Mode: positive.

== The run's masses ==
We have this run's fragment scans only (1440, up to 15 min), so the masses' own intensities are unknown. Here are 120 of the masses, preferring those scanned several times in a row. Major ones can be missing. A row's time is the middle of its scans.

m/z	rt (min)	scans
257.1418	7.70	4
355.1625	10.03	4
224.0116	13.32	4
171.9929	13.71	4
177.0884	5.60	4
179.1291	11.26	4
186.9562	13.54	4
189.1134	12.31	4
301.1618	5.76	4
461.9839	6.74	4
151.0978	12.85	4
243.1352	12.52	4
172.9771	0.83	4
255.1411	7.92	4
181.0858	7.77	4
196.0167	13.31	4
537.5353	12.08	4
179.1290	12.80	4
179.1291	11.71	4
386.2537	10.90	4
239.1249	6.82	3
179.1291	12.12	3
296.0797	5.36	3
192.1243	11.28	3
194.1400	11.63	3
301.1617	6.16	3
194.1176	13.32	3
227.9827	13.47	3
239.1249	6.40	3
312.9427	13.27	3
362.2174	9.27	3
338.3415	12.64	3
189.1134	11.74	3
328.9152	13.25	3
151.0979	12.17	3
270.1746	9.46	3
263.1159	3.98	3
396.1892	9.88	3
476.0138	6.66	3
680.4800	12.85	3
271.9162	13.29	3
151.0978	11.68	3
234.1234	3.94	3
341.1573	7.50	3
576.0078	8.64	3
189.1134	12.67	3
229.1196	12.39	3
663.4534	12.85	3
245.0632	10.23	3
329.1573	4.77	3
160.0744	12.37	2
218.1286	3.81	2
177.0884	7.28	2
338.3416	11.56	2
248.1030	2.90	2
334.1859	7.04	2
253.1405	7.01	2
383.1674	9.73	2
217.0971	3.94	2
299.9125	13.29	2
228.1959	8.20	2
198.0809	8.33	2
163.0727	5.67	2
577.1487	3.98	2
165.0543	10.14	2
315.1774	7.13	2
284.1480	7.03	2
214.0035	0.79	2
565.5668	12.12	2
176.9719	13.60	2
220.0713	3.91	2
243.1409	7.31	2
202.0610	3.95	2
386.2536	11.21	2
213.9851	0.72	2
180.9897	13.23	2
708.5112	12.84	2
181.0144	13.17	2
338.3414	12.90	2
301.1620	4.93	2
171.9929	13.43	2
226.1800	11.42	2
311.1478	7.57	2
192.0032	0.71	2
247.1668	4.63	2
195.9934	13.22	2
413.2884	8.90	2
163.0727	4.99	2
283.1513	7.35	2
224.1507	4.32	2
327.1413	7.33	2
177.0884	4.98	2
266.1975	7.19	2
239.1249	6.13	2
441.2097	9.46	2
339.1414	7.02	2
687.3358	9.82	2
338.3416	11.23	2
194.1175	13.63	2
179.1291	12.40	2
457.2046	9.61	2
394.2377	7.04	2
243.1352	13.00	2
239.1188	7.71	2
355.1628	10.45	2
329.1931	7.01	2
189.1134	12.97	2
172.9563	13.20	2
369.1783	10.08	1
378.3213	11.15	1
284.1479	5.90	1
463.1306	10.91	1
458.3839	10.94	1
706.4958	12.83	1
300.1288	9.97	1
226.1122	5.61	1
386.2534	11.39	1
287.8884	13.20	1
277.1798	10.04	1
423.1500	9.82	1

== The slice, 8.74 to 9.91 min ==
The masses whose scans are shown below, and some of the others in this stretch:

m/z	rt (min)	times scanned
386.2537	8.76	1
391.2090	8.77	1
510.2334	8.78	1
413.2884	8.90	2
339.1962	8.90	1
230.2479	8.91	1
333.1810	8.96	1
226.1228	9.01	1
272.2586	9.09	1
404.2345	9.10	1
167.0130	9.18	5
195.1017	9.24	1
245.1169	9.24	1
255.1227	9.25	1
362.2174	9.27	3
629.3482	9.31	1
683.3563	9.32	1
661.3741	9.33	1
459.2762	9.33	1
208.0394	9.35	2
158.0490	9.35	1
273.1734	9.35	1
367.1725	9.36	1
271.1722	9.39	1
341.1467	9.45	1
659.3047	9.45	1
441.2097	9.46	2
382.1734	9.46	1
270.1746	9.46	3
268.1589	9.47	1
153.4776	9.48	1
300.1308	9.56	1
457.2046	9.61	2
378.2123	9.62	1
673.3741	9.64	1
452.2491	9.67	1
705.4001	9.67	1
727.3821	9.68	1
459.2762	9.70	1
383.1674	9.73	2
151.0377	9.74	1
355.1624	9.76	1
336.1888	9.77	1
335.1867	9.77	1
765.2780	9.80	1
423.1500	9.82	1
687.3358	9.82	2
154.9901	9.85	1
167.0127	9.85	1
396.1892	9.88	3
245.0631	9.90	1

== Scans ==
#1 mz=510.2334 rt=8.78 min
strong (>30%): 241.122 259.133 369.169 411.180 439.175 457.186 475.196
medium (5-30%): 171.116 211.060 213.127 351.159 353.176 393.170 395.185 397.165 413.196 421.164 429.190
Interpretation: Likely formula C25H32O10 ([M+NH4]+, ion C25H36NO10+).

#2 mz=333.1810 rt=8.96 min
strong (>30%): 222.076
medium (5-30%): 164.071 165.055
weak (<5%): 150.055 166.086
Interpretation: Best structure, with high confidence: Isoxaben, CCC(C)(CC)c1cc(NC(=O)c2c(OC)cccc2OC)on1 (C18H24N2O4, [M+H]+). Estimated probability 0.90. Likely class: Benzene and substituted derivatives.
Assigned peaks:
m/z 222.076 C11H12NO4+
m/z 165.055 C9H9O3+ (*C(=O)c1c(OC)cccc1OC)
m/z 164.071 C9H10NO2+
Structure candidates for C18H24N2O4 [M+H]+, most likely first:
Isoxaben, CCC(C)(CC)c1cc(NC(=O)c2c(OC)cccc2OC)on1 (0.90)
not listed (0.10)

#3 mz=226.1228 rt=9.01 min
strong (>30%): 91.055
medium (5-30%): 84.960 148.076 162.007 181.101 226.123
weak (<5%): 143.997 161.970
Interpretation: Ion formula probably C15H16NO+. Estimated probability 0.82.
Assigned peaks:
m/z 226.123 C15H16NO+ precursor
m/z 181.101 C14H13+
m/z 148.076 C9H10NO+
m/z 91.055 C7H7+

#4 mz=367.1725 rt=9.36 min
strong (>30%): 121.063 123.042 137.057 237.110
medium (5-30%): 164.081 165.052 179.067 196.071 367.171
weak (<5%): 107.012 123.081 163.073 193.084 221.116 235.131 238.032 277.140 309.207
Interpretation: Ion formula probably C17H28NaO7+. Estimated probability 0.66.
Assigned peaks:
m/z 367.171 C17H28NaO7+ precursor
m/z 237.110 C11H18NaO4+
m/z 221.116 C11H18NaO3+
m/z 165.052 C7H10NaO3+
m/z 163.073 C8H12NaO2+
m/z 137.057 C6H10NaO2+
m/z 123.081 C8H11O+
m/z 123.042 C5H8NaO2+
m/z 121.063 C6H10NaO+

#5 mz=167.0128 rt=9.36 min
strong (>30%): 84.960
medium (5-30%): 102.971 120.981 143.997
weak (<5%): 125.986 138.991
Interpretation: Reads as inorganic or metal-containing ion. Estimated probability 0.80.

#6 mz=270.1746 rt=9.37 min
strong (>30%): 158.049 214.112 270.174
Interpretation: Likely formula C12H23N5S ([M+H]+, ion C12H24N5S+). Estimated probability 0.99. Likely class: Triazines.
Assigned peaks:
m/z 270.174 C12H24N5S+ precursor
m/z 214.112 C8H16N5S+
Structure candidates for C12H23N5S [M+H]+, most likely first:
CSc1nc(NC(C)(C)C)nc(NC(C)(C)C)n1 (0.45)
not listed (0.55)

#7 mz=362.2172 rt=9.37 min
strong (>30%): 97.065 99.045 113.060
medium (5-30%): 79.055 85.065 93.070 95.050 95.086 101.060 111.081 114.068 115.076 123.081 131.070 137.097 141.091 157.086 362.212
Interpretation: Likely formula C17H28O7 ([M+NH4]+, ion C17H32NO7+). Estimated probability 0.78.
Assigned peaks:
m/z 157.086 C8H13O3+
m/z 141.091 C8H13O2+
m/z 137.097 C9H13O+
m/z 131.070 C6H11O3+
m/z 123.081 C8H11O+
m/z 115.076 C6H11O2+
m/z 113.060 C6H9O2+
m/z 111.081 C7H11O+
m/z 101.060 C5H9O2+
m/z 99.045 C5H7O2+
m/z 97.065 C6H9O+
m/z 95.086 C7H11+
m/z 95.050 C6H7O+
m/z 93.070 C7H9+
m/z 85.065 C5H9O+
m/z 79.055 C6H7+

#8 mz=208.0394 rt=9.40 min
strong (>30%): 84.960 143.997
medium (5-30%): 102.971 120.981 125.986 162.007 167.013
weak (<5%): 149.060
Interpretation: Likely calcium adduct ion: CaC7H10N3O2+. Estimated probability 0.80.

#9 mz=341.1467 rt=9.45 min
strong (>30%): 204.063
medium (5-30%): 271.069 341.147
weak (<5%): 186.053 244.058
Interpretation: [M+Na]+ of C17H22N2O4; a weak lead is CCC(C)(C)c1cc(NC(=O)c2c(OC)cccc2OC)on1 or something close to it. Estimated probability 0.51. Likely class: Benzene and substituted derivatives.
Assigned peaks:
m/z 341.147 C17H22N2NaO4+ precursor
m/z 204.063 C9H11NNaO3+
Structure candidates for C17H22N2O4 [M+Na]+, most likely first:
CCC(C)(C)c1cc(NC(=O)c2c(OC)cccc2OC)on1 (0.18)
not listed (0.82)

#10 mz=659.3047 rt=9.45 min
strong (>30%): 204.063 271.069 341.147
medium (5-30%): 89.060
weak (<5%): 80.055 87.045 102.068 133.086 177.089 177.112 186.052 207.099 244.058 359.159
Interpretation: Comes out with scan 9, and the two masses fit one molecule, C17H22N2O4, as [M+Na]+ there and [2M+Na]+ here. The ion is then C34H44N4NaO8+.
Assigned peaks:
m/z 341.147 C14H21N4O6+

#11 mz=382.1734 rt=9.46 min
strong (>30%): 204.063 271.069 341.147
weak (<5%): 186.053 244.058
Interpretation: The ion is C19H25N3NaO4+. This ion alone may not settle the call.

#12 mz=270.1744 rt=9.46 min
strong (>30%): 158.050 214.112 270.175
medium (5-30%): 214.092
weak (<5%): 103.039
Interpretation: [M+H]+ of C12H23N5S; best candidate, uncertain: CSc1nc(NC(C)(C)C)nc(NC(C)(C)C)n1. Estimated probability 0.51. Likely class: Triazines.
Assigned peaks:
m/z 270.175 C12H24N5S+ precursor
m/z 214.112 C8H16N5S+
Structure candidates for C12H23N5S [M+H]+, most likely first:
CSc1nc(NC(C)(C)C)nc(NC(C)(C)C)n1 (0.51)
not listed (0.49)

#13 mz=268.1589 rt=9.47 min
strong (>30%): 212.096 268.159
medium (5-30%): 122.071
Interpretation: Likely formula C12H21N5S ([M+H]+, ion C12H22N5S+). Estimated probability 0.98. Likely class: Triazines.
Assigned peaks:
m/z 268.159 C12H22N5S+ precursor
m/z 212.096 C8H14N5S+
m/z 122.071 C6H8N3+
Structure candidates for C12H21N5S [M+H]+, most likely first:
CSc1nc(NC2CC2)nc(N(C)C(C)(C)C)n1 (in silico) (0.15)
CSc1nc(NC(C)(C)C)nc(N(C)C2CC2)n1 (in silico) (0.05)
not listed (0.80)

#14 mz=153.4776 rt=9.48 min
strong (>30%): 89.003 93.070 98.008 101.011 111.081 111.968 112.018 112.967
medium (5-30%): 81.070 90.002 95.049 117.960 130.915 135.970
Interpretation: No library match. Formula: undetermined.

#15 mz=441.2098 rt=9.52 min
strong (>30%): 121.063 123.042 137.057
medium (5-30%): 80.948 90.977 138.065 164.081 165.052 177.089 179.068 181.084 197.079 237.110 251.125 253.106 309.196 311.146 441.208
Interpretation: Ion formula probably C20H34NaO9+. Estimated probability 0.65.
Assigned peaks:
m/z 441.208 C20H34NaO9+ precursor
m/z 253.106 C11H18NaO5+
m/z 251.125 C12H20NaO4+
m/z 237.110 C11H18NaO4+
m/z 197.079 C8H14NaO4+
m/z 181.084 C8H14NaO3+
m/z 179.068 C8H12NaO3+
m/z 177.089 C9H14NaO2+
m/z 165.052 C7H10NaO3+
m/z 137.057 C6H10NaO2+
m/z 123.042 C5H8NaO2+
m/z 121.063 C6H10NaO+

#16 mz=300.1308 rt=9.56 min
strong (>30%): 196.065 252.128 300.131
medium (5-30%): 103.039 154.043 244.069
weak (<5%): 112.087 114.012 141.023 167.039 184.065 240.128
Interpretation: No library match. Formula: undetermined. Losses from the precursor: CH4S to 252.128, C4H8 to 244.069. Low-mass fragments fit 103.039 C4H7O3+.

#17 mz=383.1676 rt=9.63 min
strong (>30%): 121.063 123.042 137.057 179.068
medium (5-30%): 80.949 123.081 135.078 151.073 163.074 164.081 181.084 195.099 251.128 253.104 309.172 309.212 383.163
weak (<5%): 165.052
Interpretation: Likely formula C17H28O8 ([M+Na]+, ion C17H28NaO8+). Estimated probability 0.79.
Assigned peaks:
m/z 251.128 C14H19O4+
m/z 181.084 C8H14NaO3+
m/z 179.068 C8H12NaO3+
m/z 165.052 C7H10NaO3+
m/z 163.074 C8H12NaO2+
m/z 151.073 C7H12NaO2+
m/z 137.057 C6H10NaO2+
m/z 135.078 C7H12NaO+
m/z 123.081 C8H11O+
m/z 123.042 C5H8NaO2+
m/z 121.063 C6H10NaO+

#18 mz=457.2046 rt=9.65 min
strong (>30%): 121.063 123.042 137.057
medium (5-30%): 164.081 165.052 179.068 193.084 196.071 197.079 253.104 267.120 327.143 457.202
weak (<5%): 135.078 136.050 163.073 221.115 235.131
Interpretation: Likely formula C20H34O10 ([M+Na]+, ion C20H34NaO10+). Estimated probability 0.83.
Assigned peaks:
m/z 457.202 C20H34NaO10+ precursor
m/z 327.143 C14H24NaO7+
m/z 197.079 C8H14NaO4+
m/z 193.084 C9H14NaO3+
m/z 179.068 C8H12NaO3+
m/z 165.052 C7H10NaO3+
m/z 163.073 C8H12NaO2+
m/z 137.057 C6H10NaO2+
m/z 123.042 C5H8NaO2+
m/z 121.063 C6H10NaO+

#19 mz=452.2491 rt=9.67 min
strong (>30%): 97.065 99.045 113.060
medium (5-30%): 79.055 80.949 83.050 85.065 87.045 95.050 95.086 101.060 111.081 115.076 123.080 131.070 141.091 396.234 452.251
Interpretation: Appears at about the same time as scan 18, and the two masses fit one molecule, C20H34O10, as [M+Na]+ there and [M+NH4]+ here. That would make the ion C20H38NO10+.
Assigned peaks:
m/z 452.251 C20H38NO10+ precursor
m/z 141.091 C8H13O2+
m/z 131.070 C6H11O3+
m/z 123.080 C8H11O+
m/z 115.076 C6H11O2+
m/z 113.060 C6H9O2+
m/z 111.081 C7H11O+
m/z 101.060 C5H9O2+
m/z 99.045 C5H7O2+
m/z 97.065 C6H9O+
m/z 95.086 C7H11+
m/z 95.050 C6H7O+
m/z 87.045 C4H7O2+
m/z 85.065 C5H9O+
m/z 83.050 C5H7O+
m/z 79.055 C6H7+

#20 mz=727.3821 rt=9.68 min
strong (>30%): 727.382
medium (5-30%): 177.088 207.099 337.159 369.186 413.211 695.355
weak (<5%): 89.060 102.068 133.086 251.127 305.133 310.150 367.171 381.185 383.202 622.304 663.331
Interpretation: Ion formula probably C27H52N12NaO10+. Estimated probability 0.52.
Assigned peaks:
m/z 727.382 C27H52N12NaO10+ precursor
m/z 622.304 C23H41N11NaO8+
m/z 133.086 C6H13O3+
m/z 89.060 C4H9O2+
Structure candidates for C27H52N12O10 [M+Na]+, most likely first:
COCN(COC)c1nc(N(COC)COC)nc(N(COC)CN(COC)c2nc(N(COC)COC)nc(N(COC)COC)n2)n1 (0.46)
not listed (0.54)

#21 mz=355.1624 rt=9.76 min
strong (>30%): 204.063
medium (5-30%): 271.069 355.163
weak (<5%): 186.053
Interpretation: The ion is C18H24N2NaO4+. Estimated probability 0.99.
Assigned peaks:
m/z 355.163 C18H24N2NaO4+ precursor
m/z 204.063 C9H11NNaO3+

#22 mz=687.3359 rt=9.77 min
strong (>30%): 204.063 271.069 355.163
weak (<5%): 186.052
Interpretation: The ion is C36H48N4NaO8+. Estimated probability 0.97.
Assigned peaks:
m/z 355.163 C15H23N4O6+
m/z 271.069 C9H11N4O6+

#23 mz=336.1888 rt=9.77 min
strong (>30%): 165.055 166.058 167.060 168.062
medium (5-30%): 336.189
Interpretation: Ion formula probably C19H27O5+. What was isolated is the M+1 isotope of that ion.

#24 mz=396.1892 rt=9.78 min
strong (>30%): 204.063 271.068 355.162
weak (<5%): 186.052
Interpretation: The ion is C20H27N3NaO4+. This ion alone may not settle the call.

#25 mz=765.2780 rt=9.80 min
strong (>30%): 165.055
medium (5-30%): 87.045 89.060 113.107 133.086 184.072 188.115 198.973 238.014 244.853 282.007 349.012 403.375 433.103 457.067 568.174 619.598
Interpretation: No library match. Formula: undetermined. Low-mass fragments fit 89.060 C4H9O2+, 87.045 C4H7O2+.

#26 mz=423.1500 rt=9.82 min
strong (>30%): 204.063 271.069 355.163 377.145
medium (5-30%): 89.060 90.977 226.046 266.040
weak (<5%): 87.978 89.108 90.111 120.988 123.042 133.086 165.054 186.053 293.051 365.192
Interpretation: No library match. Formula: undetermined. Losses from the precursor: CH2O2 to 377.145. Low-mass fragments fit 89.060 C4H9O2+.

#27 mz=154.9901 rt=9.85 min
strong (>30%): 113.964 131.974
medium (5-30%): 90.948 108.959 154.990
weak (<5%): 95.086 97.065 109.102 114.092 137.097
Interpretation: Likely iron adduct ion: FeC4H7N2O+. Estimated probability 0.92.

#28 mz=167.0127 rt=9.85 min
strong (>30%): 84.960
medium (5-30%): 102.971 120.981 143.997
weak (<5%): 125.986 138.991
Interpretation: Reads as inorganic or metal-containing ion. Estimated probability 0.80.

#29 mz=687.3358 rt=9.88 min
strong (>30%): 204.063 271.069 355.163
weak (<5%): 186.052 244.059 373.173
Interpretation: The ion is C36H48N4NaO8+. Estimated probability 0.97.
Assigned peaks:
m/z 355.163 C15H23N4O6+
m/z 271.069 C9H11N4O6+

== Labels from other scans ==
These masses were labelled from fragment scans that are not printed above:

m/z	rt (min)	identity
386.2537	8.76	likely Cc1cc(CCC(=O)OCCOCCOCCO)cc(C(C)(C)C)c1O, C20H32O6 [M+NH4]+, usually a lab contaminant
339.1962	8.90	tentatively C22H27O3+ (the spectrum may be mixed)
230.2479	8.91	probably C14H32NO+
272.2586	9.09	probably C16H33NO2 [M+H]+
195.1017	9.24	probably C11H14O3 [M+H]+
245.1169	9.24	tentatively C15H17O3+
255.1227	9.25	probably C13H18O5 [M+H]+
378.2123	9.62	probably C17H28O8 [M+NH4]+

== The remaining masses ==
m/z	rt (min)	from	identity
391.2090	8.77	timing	probably [M+Na]+ of the molecule that gives 386.2537 (likely Cc1cc(CCC(=O)OCCOCCOCCO)cc(C(C)(C)C)c1O), usually a lab contaminant
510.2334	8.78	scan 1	probably C25H32O10 [M+NH4]+
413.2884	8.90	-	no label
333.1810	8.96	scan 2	Isoxaben, C18H24N2O4 [M+H]+
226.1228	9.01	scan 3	tentatively C15H16NO+
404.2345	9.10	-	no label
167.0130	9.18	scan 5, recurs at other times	probably an inorganic or metal-containing ion (perhaps background, or a peak's tail)
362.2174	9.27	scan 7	probably C17H28O7 [M+NH4]+
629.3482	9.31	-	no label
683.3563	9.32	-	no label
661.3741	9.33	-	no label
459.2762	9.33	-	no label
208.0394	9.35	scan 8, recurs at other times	probably a calcium adduct ion (perhaps background, or a peak's tail)
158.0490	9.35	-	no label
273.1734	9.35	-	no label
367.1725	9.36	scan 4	tentatively C17H28NaO7+
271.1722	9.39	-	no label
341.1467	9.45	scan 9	tentatively CCC(C)(C)c1cc(NC(=O)c2c(OC)cccc2OC)on1 or an isomer, C17H22N2O4 [M+Na]+
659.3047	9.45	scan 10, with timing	probably [2M+Na]+ of the molecule that gives 341.1467 (tentatively CCC(C)(C)c1cc(NC(=O)c2c(OC)cccc2OC)on1 or an isomer)
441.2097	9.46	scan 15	tentatively C20H34NaO9+
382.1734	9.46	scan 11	probably C19H25N3NaO4+
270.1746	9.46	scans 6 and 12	tentatively CSc1nc(NC(C)(C)C)nc(NC(C)(C)C)n1, C12H23N5S [M+H]+
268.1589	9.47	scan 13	probably C12H21N5S [M+H]+
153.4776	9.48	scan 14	no label
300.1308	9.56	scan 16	no label
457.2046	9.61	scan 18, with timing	probably [M+Na]+ of the molecule that gives 452.2491 (C20H34O10)
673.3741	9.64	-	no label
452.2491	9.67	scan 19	probably C20H34O10 [M+NH4]+
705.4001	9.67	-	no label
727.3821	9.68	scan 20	tentatively C27H52N12NaO10+
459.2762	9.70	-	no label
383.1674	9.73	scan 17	probably C17H28O8 [M+Na]+
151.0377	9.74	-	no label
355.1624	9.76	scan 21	C18H24N2NaO4+
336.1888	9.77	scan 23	perhaps an isotope peak of C19H27O5+
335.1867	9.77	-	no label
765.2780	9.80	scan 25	no label
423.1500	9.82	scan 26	no label
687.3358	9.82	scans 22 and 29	C36H48N4NaO8+
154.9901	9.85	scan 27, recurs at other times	probably an iron adduct ion (perhaps background, or a peak's tail)
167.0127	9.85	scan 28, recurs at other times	probably an inorganic or metal-containing ion (perhaps background, or a peak's tail)
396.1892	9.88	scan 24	probably C20H27N3NaO4+
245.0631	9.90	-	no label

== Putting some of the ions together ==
- At 8.76 min, 2 masses probably come from one molecule, likely Cc1cc(CCC(=O)OCCOCCOCCO)cc(C(C)(C)C)c1O (C20H32O6), usually a lab contaminant: 386.2537 [M+NH4]+ and 391.2090 [M+Na]+.
- At 9.45 min, 2 masses probably come from one molecule, tentatively CCC(C)(C)c1cc(NC(=O)c2c(OC)cccc2OC)on1 or an isomer (C17H22N2O4): 341.1467 [M+Na]+ and 659.3047 [2M+Na]+.
- At 9.67 min, 2 masses probably come from one molecule, C20H34O10: 452.2491 [M+NH4]+ and 457.2046 [M+Na]+.